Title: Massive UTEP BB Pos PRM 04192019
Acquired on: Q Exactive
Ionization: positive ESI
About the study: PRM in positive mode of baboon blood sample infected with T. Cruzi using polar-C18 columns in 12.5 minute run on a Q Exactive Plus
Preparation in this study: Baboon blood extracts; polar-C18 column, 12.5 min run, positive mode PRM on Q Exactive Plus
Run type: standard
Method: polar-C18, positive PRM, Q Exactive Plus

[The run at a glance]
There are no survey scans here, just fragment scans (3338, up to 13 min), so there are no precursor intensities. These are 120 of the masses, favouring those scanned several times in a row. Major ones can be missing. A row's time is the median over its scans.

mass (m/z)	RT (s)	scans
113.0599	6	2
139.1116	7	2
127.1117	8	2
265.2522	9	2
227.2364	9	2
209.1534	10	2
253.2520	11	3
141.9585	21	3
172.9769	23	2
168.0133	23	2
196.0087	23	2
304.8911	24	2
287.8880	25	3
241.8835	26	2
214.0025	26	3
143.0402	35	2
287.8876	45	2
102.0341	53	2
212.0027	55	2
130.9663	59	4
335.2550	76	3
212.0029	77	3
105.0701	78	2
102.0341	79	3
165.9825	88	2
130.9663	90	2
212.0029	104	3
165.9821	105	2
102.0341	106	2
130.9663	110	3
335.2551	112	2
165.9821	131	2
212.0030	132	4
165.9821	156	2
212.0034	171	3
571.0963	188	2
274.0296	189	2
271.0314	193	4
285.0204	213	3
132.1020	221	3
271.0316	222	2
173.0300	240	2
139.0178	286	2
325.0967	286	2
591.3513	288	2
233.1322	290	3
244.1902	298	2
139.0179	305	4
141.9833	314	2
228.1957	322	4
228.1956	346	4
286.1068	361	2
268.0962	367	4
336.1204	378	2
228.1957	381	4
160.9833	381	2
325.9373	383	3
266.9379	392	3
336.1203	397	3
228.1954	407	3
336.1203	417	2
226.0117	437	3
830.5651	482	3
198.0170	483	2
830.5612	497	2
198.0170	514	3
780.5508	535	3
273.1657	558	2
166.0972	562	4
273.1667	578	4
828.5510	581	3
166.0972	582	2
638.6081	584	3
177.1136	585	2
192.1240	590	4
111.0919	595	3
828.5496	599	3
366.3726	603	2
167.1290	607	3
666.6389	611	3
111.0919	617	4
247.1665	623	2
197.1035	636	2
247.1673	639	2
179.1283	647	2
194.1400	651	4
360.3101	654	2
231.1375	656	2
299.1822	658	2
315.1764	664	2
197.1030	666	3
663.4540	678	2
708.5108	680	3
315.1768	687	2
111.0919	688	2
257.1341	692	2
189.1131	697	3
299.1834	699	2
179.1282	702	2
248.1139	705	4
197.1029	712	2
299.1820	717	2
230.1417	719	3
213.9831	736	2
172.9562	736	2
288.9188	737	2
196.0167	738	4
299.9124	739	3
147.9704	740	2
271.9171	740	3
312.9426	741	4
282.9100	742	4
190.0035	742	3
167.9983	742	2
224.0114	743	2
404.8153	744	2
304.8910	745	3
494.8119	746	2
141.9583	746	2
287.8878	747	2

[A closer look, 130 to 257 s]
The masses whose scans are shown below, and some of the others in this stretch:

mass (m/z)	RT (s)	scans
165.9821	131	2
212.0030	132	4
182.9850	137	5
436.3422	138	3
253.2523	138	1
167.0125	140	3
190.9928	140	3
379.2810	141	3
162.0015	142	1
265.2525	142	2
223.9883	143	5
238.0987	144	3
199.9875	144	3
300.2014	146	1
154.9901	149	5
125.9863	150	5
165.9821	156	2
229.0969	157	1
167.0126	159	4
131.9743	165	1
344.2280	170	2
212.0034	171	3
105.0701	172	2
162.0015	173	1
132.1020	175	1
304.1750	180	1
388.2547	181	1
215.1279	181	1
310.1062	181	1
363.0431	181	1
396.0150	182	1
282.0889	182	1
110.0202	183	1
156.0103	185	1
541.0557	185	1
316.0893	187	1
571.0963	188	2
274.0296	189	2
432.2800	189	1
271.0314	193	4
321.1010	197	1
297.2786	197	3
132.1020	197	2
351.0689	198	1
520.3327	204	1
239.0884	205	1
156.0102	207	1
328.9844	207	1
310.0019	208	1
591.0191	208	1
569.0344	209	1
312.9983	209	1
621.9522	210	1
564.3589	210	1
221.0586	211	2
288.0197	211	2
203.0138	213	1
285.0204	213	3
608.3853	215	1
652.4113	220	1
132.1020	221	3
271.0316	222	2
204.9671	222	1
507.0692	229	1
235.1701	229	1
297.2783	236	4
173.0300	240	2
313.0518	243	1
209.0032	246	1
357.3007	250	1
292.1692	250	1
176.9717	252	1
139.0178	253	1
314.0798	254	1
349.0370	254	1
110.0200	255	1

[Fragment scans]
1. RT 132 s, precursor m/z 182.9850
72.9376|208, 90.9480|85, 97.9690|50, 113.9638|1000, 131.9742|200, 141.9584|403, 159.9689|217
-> Likely inorganic or metal-containing ion.

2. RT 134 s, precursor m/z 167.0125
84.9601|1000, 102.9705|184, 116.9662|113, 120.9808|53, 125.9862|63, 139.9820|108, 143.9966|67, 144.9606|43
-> Likely inorganic or metal-containing ion.

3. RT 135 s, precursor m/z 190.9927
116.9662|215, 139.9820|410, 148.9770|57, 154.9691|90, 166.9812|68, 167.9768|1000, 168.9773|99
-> Likely inorganic or metal-containing ion.

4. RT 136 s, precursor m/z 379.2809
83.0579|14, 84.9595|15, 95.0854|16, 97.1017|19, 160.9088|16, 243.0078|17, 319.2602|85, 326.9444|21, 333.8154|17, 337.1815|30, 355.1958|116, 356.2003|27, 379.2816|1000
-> Ion formula C21H40NaO4+; adduct and structure open. This scan alone may not settle the call.

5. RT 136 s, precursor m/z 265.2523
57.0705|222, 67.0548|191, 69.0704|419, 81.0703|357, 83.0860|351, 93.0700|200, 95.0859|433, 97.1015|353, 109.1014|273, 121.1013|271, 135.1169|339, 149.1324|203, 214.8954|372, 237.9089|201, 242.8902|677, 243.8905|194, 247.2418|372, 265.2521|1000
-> Ion formula C18H33O+; adduct and structure open.
Fragment ions: 57.0705 C4H9+; 67.0548 C5H7+; 69.0704 C5H9+; 81.0703 C6H9+; 83.0860 C6H11+; 93.0700 C7H9+; 95.0859 C7H11+; 97.1015 C7H13+; 109.1014 C8H13+; 121.1013 C9H13+; 135.1169 C10H15+; 149.1324 C11H17+; 247.2418 C18H31+; 265.2521 C18H33O+ (precursor)

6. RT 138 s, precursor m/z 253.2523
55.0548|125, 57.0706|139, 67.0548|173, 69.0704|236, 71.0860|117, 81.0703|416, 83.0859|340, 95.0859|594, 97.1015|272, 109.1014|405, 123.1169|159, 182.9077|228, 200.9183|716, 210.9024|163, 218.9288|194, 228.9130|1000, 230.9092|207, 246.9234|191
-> Likely formula C17H32O ([M+H]+, ion C17H33O+). Some main peaks are unassigned, so the spectrum may be mixed.

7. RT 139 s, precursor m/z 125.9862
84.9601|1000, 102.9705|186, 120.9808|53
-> Likely calcium adduct ion: CaC3H4NO2+.

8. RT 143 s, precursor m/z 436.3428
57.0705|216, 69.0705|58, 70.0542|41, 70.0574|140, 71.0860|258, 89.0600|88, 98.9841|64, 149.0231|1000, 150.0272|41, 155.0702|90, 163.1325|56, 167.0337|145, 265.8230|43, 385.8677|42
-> Likely formula C26H42O4 ([M+NH4]+, ion C26H46NO4+). Class: Benzene and substituted derivatives.
Chance of each structure for C26H42O4 [M+NH4]+: Dinonyl phthalate, CCCCCCCCCOC(=O)c1ccccc1C(=O)OCCCCCCCCC, p=11%; Octyl decyl phthalate, CCCCCCCCCCOC(=O)c1ccccc1C(=O)OCCCCCCCC, p=5%; 1-O-heptyl 2-O-undecyl benzene-1,2-dicarboxylate, CCCCCCCCCCCOC(=O)c1ccccc1C(=O)OCCCCCCC, p=4%; bis(2-ethylheptyl) benzene-1,2-dicarboxylate, CCCCCC(CC)COC(=O)c1ccccc1C(=O)OCC(CC)CCCCC, p=3%; none of these, p=77%
Fragment ions: 57.0705 C4H9+; 69.0705 C5H9+; 71.0860 C5H11+; 149.0231 C8H5O3+; 155.0702 C8H11O3+; 163.1325 C8H19O3+; 167.0337 C8H7O4+

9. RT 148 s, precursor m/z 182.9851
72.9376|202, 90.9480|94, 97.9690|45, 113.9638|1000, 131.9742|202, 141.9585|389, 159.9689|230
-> Likely inorganic or metal-containing ion.

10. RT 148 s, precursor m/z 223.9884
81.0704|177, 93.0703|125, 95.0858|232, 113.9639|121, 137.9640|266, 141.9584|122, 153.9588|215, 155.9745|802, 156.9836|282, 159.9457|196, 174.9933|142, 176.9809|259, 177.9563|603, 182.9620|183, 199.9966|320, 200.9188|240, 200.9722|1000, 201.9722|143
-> Likely inorganic or metal-containing ion.

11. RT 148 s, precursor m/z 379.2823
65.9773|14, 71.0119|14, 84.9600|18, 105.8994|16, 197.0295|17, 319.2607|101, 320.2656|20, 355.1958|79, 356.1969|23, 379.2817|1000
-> Likely formula C21H40O4 ([M+Na]+, ion C21H40NaO4+).

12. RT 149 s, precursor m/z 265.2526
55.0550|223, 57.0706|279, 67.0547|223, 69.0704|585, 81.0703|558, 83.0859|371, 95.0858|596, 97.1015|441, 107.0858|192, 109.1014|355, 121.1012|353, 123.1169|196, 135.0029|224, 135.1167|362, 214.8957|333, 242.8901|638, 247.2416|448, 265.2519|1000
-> Ion formula C18H33O+; adduct and structure open.
Fragment ions: 55.0550 C4H7+; 57.0706 C4H9+; 67.0547 C5H7+; 69.0704 C5H9+; 81.0703 C6H9+; 83.0859 C6H11+; 95.0858 C7H11+; 97.1015 C7H13+; 107.0858 C8H11+; 109.1014 C8H13+; 121.1012 C9H13+; 123.1169 C9H15+; 135.1167 C10H15+; 247.2416 C18H31+; 265.2519 C18H33O+ (precursor)

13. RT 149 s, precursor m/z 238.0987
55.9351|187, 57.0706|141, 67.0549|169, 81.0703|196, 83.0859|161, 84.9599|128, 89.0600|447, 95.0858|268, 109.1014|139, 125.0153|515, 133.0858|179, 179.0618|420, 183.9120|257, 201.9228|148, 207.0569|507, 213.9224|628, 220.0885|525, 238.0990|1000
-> Ion formula C13H17ClNO+; adduct and structure open.
Fragment ions: 57.0706 C4H9+; 67.0549 C5H7+; 81.0703 C6H9+; 83.0859 C6H11+; 95.0858 C7H11+; 109.1014 C8H13+; 125.0153 C7H6Cl+; 179.0618 C11H12Cl+; 207.0569 C12H12ClO+; 220.0885 C13H15ClN+; 238.0990 C13H17ClNO+ (precursor)

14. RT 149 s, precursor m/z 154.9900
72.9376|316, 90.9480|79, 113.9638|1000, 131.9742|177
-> Likely inorganic or metal-containing ion.

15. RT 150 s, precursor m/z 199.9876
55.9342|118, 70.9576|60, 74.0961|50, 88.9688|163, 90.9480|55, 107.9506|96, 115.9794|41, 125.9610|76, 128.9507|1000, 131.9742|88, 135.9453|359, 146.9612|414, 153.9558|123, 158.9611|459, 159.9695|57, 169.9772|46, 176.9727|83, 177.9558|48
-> Likely inorganic or metal-containing ion.

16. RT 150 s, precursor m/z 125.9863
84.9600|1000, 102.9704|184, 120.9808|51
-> Likely calcium adduct ion: CaC3H4NO2+.

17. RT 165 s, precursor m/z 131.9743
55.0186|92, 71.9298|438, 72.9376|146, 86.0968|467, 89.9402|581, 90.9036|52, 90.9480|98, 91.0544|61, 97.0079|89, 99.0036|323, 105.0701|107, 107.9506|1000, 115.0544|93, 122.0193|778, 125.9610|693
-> Likely inorganic or metal-containing ion.

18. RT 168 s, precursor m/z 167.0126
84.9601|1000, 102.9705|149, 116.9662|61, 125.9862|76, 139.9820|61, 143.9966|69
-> Likely inorganic or metal-containing ion.

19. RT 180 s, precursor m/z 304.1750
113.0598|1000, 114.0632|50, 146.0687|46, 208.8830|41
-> [M+NH4]+ of C14H22O6, probably C=C(C)C(=O)OCCOCCOCCOC(=O)C(=C)C.
Chance of each structure for C14H22O6 [M+NH4]+: C=C(C)C(=O)OCCOCCOCCOC(=O)C(=C)C, p=73%; none of these, p=27%
Fragment ions: 113.0598 C6H9O2+

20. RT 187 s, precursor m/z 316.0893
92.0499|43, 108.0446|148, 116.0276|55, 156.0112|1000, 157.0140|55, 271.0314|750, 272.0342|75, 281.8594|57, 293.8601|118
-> Losses from the precursor: C2H7N to 271.0314. Small ions: 108.0446 C6H6NO+.

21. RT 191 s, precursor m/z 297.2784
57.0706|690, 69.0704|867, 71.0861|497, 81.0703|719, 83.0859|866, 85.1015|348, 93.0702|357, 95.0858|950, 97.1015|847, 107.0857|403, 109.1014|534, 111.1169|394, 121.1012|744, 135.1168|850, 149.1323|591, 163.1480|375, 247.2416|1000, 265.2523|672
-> Tentatively the lipid FA 18:1 methyl ester (C19H36O2, [M+H]+).
Fragment ions: 57.0706 C4H9+; 69.0704 C5H9+; 71.0861 C5H11+; 81.0703 C6H9+; 83.0859 C6H11+; 85.1015 C6H13+; 93.0702 C7H9+; 95.0858 C7H11+; 97.1015 C7H13+; 107.0857 C8H11+; 109.1014 C8H13+; 111.1169 C8H15+; 121.1012 C9H13+; 135.1168 C10H15+; 149.1323 C11H17+; 163.1480 C12H19+; 247.2416 C18H31+; 265.2523 C18H33O+

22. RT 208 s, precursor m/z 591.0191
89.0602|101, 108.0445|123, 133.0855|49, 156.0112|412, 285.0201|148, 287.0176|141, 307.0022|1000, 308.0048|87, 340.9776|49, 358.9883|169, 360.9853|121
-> Small ions: 108.0445 C6H6NO+, 89.0602 C4H9O2+.

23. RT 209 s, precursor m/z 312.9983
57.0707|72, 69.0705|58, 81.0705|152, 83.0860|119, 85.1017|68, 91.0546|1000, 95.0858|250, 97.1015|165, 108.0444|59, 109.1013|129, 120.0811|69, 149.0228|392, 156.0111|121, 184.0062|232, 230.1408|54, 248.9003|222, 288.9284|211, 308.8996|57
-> Small ions: 109.1013 C8H13+, 108.0444 C6H6NO+, 97.1015 C7H13+, 95.0858 C7H11+, 91.0546 C7H7+, 85.1017 C6H13+, 83.0860 C6H11+, 81.0705 C6H9+, 69.0705 C5H9+. Commonly read as 91.0546 (benzyl or tropylium), though other structures fit.

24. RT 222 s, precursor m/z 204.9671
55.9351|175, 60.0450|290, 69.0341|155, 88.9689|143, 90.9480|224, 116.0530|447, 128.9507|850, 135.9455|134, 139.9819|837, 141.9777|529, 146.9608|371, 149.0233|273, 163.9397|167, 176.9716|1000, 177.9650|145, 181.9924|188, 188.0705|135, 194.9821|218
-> Likely inorganic or metal-containing ion.

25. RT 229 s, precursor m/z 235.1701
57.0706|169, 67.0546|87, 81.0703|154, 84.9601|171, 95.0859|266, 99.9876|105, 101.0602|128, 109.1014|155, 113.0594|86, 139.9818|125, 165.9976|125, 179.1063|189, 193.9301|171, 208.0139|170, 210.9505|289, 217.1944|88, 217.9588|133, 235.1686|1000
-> Best ion formula, uncertain: C15H23O2+.

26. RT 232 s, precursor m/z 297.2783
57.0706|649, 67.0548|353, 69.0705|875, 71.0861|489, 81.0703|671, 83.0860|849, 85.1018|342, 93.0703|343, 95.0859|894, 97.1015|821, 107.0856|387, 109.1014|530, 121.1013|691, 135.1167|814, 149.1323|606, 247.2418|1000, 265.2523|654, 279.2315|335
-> Tentatively the lipid FA 18:1 methyl ester (C19H36O2, [M+H]+).
Fragment ions: 57.0706 C4H9+; 67.0548 C5H7+; 69.0705 C5H9+; 71.0861 C5H11+; 81.0703 C6H9+; 83.0860 C6H11+; 85.1018 C6H13+; 93.0703 C7H9+; 95.0859 C7H11+; 97.1015 C7H13+; 107.0856 C8H11+; 109.1014 C8H13+; 121.1013 C9H13+; 135.1167 C10H15+; 149.1323 C11H17+; 247.2418 C18H31+; 265.2523 C18H33O+

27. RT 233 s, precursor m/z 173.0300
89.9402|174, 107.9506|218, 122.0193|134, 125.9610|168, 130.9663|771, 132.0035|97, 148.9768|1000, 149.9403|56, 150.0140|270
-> Likely inorganic or metal-containing ion.

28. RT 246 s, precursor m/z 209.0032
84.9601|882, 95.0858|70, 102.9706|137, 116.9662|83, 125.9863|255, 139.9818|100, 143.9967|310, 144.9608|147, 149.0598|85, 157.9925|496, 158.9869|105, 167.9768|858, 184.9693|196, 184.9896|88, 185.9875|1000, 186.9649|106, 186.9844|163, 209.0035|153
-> Likely inorganic or metal-containing ion.

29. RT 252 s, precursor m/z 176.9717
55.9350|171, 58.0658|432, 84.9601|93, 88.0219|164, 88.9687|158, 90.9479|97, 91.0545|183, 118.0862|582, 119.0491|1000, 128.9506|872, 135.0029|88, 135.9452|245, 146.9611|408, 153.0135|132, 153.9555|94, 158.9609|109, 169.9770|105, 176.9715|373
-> Likely iron adduct ion: FeC3H7NO4+.

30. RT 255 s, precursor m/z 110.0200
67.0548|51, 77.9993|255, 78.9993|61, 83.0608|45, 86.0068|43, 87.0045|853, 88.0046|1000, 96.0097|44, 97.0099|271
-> Likely inorganic or metal-containing ion.

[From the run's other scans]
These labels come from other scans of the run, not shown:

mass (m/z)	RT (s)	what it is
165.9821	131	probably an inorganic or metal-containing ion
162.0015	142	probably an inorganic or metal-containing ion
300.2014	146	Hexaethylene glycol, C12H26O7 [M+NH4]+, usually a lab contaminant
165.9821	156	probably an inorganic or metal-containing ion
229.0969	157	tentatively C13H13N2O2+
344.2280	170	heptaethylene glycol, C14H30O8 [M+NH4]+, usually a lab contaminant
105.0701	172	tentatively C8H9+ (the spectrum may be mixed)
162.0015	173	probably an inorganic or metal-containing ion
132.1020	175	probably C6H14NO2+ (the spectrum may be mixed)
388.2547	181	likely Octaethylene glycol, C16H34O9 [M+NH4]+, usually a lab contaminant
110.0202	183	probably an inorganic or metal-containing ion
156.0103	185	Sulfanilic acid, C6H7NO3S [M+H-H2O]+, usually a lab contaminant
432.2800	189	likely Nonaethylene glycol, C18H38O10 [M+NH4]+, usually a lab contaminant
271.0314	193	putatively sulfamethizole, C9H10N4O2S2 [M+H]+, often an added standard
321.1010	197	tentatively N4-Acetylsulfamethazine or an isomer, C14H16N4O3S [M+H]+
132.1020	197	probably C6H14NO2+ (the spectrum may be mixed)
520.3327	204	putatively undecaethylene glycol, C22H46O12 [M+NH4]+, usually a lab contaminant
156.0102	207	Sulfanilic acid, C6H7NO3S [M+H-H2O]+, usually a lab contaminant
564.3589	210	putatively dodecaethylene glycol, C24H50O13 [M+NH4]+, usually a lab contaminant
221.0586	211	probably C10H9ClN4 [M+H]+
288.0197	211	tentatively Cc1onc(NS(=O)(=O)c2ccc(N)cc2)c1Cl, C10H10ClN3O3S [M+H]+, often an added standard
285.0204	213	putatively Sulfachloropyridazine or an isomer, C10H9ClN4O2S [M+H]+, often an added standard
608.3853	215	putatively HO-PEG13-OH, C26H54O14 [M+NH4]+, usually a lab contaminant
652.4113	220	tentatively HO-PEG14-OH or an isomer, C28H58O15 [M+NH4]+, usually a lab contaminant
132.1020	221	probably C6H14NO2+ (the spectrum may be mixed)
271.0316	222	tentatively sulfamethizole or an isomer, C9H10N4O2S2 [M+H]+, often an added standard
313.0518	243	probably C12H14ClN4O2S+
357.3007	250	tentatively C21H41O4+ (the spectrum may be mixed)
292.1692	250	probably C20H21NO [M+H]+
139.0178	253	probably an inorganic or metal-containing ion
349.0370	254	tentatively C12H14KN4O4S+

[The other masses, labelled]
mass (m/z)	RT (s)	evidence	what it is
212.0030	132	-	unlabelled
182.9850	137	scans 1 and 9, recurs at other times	probably an inorganic or metal-containing ion (perhaps background, or a peak's tail)
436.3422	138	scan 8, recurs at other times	probably C26H42O4 [M+NH4]+ (perhaps background, or a peak's tail)
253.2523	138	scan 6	probably C17H32O [M+H]+ (the spectrum may be mixed)
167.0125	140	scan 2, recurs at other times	probably an inorganic or metal-containing ion (perhaps background, or a peak's tail)
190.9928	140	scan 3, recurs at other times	probably an inorganic or metal-containing ion (perhaps background, or a peak's tail)
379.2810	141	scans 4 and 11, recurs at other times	probably C21H40O4 [M+Na]+ (perhaps background, or a peak's tail)
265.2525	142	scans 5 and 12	C18H33O+
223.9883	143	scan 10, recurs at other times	probably an inorganic or metal-containing ion (perhaps background, or a peak's tail)
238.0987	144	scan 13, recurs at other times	C13H17ClNO+ (perhaps background, or a peak's tail)
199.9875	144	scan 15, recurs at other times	probably an inorganic or metal-containing ion (perhaps background, or a peak's tail)
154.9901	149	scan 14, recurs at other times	probably an inorganic or metal-containing ion (perhaps background, or a peak's tail)
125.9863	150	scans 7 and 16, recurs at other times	probably a calcium adduct ion (perhaps background, or a peak's tail)
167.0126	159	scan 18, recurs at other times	probably an inorganic or metal-containing ion (perhaps background, or a peak's tail)
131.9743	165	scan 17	probably an inorganic or metal-containing ion
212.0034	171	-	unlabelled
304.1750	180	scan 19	likely C=C(C)C(=O)OCCOCCOCCOC(=O)C(=C)C, C14H22O6 [M+NH4]+, usually a lab contaminant
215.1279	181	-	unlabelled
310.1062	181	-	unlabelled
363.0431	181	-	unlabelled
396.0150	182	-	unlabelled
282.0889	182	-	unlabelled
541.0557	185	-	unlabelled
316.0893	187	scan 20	unlabelled
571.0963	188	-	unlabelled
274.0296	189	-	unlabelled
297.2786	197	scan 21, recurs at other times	tentatively FA 18:1 methyl ester, C19H36O2 [M+H]+ (perhaps background, or a peak's tail)
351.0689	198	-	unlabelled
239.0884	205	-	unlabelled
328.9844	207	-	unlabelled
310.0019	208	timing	probably [M+Na]+ of the molecule that gives 288.0197 (tentatively Cc1onc(NS(=O)(=O)c2ccc(N)cc2)c1Cl), often an added standard
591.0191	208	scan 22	unlabelled
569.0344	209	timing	probably [2M+H]+ of the molecule that gives 285.0204 (putatively Sulfachloropyridazine or an isomer), often an added standard
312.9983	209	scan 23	unlabelled
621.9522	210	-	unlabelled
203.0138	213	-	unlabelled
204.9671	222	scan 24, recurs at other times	probably an inorganic or metal-containing ion (perhaps background, or a peak's tail)
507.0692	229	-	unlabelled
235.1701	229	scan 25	tentatively C15H23O2+
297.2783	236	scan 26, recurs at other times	tentatively FA 18:1 methyl ester, C19H36O2 [M+H]+ (perhaps background, or a peak's tail)
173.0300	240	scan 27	probably an inorganic or metal-containing ion
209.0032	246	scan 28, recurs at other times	probably an inorganic or metal-containing ion (perhaps background, or a peak's tail)
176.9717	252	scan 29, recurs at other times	probably an iron adduct ion (perhaps background, or a peak's tail)
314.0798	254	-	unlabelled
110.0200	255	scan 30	probably an inorganic or metal-containing ion

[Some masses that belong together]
- At 211 s, 2 masses probably come from one molecule, tentatively Cc1onc(NS(=O)(=O)c2ccc(N)cc2)c1Cl (C10H10ClN3O3S), often an added standard: 288.0197 [M+H]+ and 310.0019 [M+Na]+.
- At 213 s, 2 masses probably come from one molecule, putatively Sulfachloropyridazine or an isomer (C10H9ClN4O2S), often an added standard: 285.0204 [M+H]+ and 569.0344 [2M+H]+.